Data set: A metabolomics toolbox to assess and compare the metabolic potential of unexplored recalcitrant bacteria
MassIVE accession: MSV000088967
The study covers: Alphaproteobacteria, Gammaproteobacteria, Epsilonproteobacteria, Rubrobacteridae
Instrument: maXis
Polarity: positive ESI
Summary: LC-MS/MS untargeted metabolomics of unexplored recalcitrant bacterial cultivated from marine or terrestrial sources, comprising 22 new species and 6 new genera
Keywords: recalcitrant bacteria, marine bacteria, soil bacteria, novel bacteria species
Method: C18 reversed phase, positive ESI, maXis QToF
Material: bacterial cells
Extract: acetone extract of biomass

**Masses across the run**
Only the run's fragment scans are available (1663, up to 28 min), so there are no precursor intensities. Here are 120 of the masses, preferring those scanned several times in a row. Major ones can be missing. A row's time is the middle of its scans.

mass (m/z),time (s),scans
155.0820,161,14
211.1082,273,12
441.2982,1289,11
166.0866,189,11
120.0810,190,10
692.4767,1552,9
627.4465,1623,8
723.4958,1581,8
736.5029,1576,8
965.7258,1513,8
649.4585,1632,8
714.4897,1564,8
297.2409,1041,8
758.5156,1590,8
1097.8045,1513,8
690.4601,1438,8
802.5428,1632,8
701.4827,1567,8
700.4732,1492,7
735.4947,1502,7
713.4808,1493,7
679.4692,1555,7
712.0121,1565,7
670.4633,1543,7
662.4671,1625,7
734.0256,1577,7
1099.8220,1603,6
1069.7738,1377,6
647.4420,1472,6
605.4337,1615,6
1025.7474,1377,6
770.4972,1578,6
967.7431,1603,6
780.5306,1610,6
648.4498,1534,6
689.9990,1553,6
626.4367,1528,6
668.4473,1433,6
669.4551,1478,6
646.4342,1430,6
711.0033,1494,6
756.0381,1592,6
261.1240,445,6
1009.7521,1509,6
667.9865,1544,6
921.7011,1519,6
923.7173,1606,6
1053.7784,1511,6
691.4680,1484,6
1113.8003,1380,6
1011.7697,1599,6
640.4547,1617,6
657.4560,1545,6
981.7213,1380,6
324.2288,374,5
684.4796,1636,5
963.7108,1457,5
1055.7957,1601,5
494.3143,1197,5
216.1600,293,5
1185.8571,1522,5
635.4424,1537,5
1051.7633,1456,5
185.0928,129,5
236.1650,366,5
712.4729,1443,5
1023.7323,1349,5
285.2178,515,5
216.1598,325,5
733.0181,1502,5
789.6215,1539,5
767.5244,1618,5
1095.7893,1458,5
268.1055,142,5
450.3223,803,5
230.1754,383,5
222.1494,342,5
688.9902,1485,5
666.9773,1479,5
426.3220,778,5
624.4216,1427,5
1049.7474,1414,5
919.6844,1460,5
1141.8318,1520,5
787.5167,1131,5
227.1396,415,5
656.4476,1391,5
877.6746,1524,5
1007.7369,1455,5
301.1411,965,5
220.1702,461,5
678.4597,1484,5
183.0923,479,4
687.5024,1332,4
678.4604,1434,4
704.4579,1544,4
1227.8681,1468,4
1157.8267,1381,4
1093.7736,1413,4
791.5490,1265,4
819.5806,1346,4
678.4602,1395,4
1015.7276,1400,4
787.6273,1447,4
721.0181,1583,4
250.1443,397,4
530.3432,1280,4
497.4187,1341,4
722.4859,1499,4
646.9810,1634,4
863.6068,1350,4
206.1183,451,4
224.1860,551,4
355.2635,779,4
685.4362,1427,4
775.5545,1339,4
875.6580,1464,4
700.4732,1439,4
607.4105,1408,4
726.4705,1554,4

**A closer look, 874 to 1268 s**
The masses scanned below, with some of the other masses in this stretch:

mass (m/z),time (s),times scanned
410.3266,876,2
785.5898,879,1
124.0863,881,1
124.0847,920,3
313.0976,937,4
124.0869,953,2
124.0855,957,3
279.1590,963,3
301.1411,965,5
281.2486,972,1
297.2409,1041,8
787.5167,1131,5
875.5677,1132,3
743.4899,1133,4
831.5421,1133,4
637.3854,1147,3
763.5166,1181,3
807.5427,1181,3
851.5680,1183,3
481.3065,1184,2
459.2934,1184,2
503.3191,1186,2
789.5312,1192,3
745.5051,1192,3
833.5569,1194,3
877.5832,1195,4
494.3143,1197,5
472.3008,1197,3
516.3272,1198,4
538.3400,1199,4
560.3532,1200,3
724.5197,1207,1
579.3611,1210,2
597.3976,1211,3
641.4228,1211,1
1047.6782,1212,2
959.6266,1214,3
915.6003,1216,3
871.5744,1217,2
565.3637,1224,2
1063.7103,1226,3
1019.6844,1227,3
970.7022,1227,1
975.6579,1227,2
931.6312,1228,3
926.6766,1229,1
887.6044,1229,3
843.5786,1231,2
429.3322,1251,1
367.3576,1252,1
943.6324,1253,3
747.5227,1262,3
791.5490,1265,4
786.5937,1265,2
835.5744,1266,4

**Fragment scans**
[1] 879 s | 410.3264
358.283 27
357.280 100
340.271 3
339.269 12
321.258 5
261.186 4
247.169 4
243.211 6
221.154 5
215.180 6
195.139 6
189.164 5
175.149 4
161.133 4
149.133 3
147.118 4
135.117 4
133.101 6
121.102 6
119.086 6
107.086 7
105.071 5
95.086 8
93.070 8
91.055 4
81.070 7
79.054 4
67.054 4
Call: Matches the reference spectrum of Deoxycholic acid. Formula C24H40O4, ion [M+NH4]+, structure CC(CCC(=O)O)C1CCC2C3CCC4CC(O)CCC4(C)C3CC(O)C12C. The isomer ChenoDeoxyCholic acid (CC(CCC(=O)O)C1CCC2C3C(O)CC4CC(O)CCC4(C)C3CCC12C) fits about as well.

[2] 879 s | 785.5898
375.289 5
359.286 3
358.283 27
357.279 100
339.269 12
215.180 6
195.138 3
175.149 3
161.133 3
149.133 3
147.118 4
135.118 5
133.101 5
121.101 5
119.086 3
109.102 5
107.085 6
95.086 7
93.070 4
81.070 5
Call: Comes out with scan 1, and the two masses fit one molecule, C24H40O4, as [M+NH4]+ there and [2M+H]+ here. The ion is then C48H81O8+.

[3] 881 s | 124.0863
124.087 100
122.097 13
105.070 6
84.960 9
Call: Best ion formula, uncertain: C6H10N3+. A better scan would help confirm this.

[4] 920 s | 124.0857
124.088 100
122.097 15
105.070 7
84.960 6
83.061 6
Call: Best ion formula, uncertain: C6H10N3+.

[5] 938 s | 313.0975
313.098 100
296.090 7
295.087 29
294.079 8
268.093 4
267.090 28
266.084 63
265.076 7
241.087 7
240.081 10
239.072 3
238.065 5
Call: Likely formula C20H12N2O2 ([M+H]+, ion C20H13N2O2+). (p = 0.98).
Structure candidates for C20H12N2O2 [M+H]+, most likely first:
  0.19 5,8-dihydroquinolino[4,3-b]acridine-6,13-dione, O=c1c2ccccc2[nH]c2cc3c(=O)[nH]c4ccccc4c3cc12
  0.13 5,12-dihydroquinolino[4,3-j]phenanthridine-6,13-dione, O=c1[nH]c2ccccc2c2cc3c(=O)[nH]c4ccccc4c3cc12
  0.10 O=c1[nH]c2ccccc2c2c1c(=O)[nH]c1c3ccccc3ccc12
  0.07 Quinacridone, O=c1c2ccccc2[nH]c2cc3c(=O)c4ccccc4[nH]c3cc12
  0.04 5,13-dihydroquinolino[2,3-a]acridine-8,14-dione, O=c1c2ccccc2[nH]c2c1ccc1[nH]c3ccccc3c(=O)c12
  0.47 not listed

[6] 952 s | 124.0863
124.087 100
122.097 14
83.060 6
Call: Best ion formula, uncertain: C6H10N3+.

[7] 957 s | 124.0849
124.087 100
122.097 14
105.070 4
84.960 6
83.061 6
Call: Best ion formula, uncertain: C6H10N3+.

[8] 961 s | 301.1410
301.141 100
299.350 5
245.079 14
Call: Losses from the precursor: C4H8 to 245.079. [M+Na]+ of C16H22O4; a weak lead is Dibutyl phthalate, CCCCOC(=O)c1ccccc1C(=O)OCCCC or something close to it. A better scan would help confirm this. (p = 0.54)

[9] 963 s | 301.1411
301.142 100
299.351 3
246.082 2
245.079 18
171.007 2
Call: Losses from the precursor: C4H8 to 245.079. Likely formula C16H22O4 ([M+Na]+, ion C16H22NaO4+). (p = 0.81)

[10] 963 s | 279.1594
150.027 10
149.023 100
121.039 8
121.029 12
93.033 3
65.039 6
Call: Appears at about the same time as scan 8, and together they fit one molecule, C16H22O4, as [M+Na]+ there and [M+H]+ here. The ion is then C16H23O4+.

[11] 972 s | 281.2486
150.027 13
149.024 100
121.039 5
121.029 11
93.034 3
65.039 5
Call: Best ion formula, uncertain: C18H33O2+. The call may need more than this one scan. Much of the strong signal is not assigned to this ion.

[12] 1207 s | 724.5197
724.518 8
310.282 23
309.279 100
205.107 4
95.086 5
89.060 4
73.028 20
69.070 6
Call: Small ions: 73.028 C3H5O2+, 69.070 C5H9+. No confident formula. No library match.

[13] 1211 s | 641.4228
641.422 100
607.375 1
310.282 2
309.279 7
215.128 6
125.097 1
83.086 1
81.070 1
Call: Small ions: 125.097 C8H13O+, 83.086 C6H11+, 81.070 C6H9+. No confident formula. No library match.

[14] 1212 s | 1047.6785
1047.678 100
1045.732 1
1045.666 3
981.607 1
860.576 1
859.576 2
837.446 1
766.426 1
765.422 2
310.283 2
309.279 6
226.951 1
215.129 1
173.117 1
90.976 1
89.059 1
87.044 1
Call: Small ions: 89.059 C4H9O2+, 87.044 C4H7O2+. Possible markers: 89.059 (polyethylene glycol unit). No confident formula. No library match.

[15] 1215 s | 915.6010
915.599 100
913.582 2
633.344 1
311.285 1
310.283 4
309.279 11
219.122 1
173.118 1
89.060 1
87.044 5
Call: Small ions: 173.118 C9H17O3+, 89.060 C4H9O2+, 87.044 C4H7O2+. No confident formula. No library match.

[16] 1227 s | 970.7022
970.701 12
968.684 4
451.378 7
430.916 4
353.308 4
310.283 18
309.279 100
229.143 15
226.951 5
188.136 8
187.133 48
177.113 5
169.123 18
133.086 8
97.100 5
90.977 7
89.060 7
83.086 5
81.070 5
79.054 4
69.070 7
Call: Small ions: 89.060 C4H9O2+, 83.086 C6H11+, 81.070 C6H9+, 69.070 C5H9+. No confident formula. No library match.

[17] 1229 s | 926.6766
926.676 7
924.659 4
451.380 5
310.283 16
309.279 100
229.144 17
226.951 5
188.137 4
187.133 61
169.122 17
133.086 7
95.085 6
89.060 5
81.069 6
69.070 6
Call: Small ions: 95.085 C7H11+, 89.060 C4H9O2+, 69.070 C5H9+. No confident formula. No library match.

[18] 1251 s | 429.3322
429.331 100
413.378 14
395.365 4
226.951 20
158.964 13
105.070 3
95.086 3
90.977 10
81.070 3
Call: Small ions: 105.070 C8H9+, 95.086 C7H11+, 81.070 C6H9+. No confident formula. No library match.

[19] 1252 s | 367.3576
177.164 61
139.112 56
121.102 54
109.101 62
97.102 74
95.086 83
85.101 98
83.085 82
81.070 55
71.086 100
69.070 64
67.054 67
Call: Ion formula C24H47O2+; adduct and structure open. (p = 1.00) Likely class: Fatty Acyls.

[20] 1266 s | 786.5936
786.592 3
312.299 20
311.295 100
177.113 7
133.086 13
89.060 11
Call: [M+NH4]+ of C40H80O13; a weak lead is CCCCCCCCCCCCCCCCCC(=O)OCCOCCOCCOCCOCCOCCOCCOCCOCCOCCOCCO or something close to it. (p = 0.68)

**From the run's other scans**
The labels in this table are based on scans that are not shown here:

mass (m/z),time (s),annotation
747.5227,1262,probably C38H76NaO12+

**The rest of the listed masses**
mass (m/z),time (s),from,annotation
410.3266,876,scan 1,"putatively Deoxycholic acid or an isomer, C24H40O4 [M+NH4]+"
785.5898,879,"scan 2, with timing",probably [2M+H]+ of the molecule that gives 410.3266 (putatively Deoxycholic acid or an isomer)
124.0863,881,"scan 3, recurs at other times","tentatively C6H10N3+ (perhaps background, or a peak's tail)"
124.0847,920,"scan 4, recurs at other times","tentatively C6H10N3+ (perhaps background, or a peak's tail)"
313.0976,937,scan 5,probably C20H12N2O2 [M+H]+
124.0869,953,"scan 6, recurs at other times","tentatively C6H10N3+ (perhaps background, or a peak's tail)"
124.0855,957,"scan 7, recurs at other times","tentatively C6H10N3+ (perhaps background, or a peak's tail)"
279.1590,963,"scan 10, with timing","probably [M+H]+ of the molecule that gives 301.1411 (tentatively Dibutyl phthalate or an isomer), usually a lab contaminant"
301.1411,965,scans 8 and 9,"tentatively Dibutyl phthalate or an isomer, C16H22O4 [M+Na]+, usually a lab contaminant"
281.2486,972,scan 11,tentatively C18H33O2+ (the spectrum may be mixed)
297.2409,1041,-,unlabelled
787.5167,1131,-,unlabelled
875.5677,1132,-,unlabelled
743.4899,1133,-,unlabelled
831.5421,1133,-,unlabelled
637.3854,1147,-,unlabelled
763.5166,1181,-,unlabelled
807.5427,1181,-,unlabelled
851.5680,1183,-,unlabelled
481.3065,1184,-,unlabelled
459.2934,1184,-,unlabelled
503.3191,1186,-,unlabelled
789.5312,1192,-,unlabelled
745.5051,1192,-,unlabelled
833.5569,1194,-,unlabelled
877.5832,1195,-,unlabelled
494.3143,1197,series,"likely an ethoxylated polymer, in a series 44.026 Da apart in neutral mass"
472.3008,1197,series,"likely an ethoxylated polymer, in a series 44.026 Da apart in neutral mass"
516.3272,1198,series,"likely an ethoxylated polymer, in a series 44.026 Da apart in neutral mass"
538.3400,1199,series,"likely an ethoxylated polymer, in a series 44.026 Da apart in neutral mass"
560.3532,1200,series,"likely an ethoxylated polymer, in a series 44.026 Da apart in neutral mass"
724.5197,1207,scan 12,unlabelled
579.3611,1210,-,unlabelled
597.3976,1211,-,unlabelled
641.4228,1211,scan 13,unlabelled
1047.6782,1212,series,"likely an ethoxylated polymer, in a series 44.026 Da apart in neutral mass"
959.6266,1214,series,"likely an ethoxylated polymer, in a series 44.026 Da apart in neutral mass"
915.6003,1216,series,"likely an ethoxylated polymer, in a series 44.026 Da apart in neutral mass"
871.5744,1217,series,"likely an ethoxylated polymer, in a series 44.026 Da apart in neutral mass"
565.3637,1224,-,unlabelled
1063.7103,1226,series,"likely an ethoxylated polymer, in a series 44.026 Da apart in neutral mass"
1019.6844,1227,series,"likely an ethoxylated polymer, in a series 44.026 Da apart in neutral mass"
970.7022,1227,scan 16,unlabelled
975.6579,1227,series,"likely an ethoxylated polymer, in a series 44.026 Da apart in neutral mass"
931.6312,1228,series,"likely an ethoxylated polymer, in a series 44.026 Da apart in neutral mass"
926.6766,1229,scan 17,unlabelled
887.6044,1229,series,"likely an ethoxylated polymer, in a series 44.026 Da apart in neutral mass"
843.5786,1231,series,"likely an ethoxylated polymer, in a series 44.026 Da apart in neutral mass"
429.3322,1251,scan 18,unlabelled
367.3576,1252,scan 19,C24H47O2+
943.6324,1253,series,"likely an ethoxylated polymer, in a series 44.026 Da apart in neutral mass"
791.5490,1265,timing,"probably [M+Na]+ of the molecule that gives 786.5937 (C40H80O13), usually a lab contaminant"
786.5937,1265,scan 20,"tentatively CCCCCCCCCCCCCCCCCC(=O)OCCOCCOCCOCCOCCOCCOCCOCCOCCOCCOCCO or an isomer, C40H80O13 [M+NH4]+, usually a lab contaminant"
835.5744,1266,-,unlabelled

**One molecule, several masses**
- At 876 s, 2 masses probably come from one molecule, putatively Deoxycholic acid or an isomer (C24H40O4): 410.3266 [M+NH4]+ and 785.5898 [2M+H]+.
- At 965 s, 2 masses probably come from one molecule, tentatively Dibutyl phthalate or an isomer (C16H22O4), usually a lab contaminant: 301.1411 [M+Na]+ and 279.1590 [M+H]+.
- At 1265 s, 2 masses probably come from one molecule, tentatively CCCCCCCCCCCCCCCCCC(=O)OCCOCCOCCOCCOCCOCCOCCOCCOCCOCCOCCO or an isomer (C40H80O13), usually a lab contaminant: 786.5937 [M+NH4]+ and 791.5490 [M+Na]+.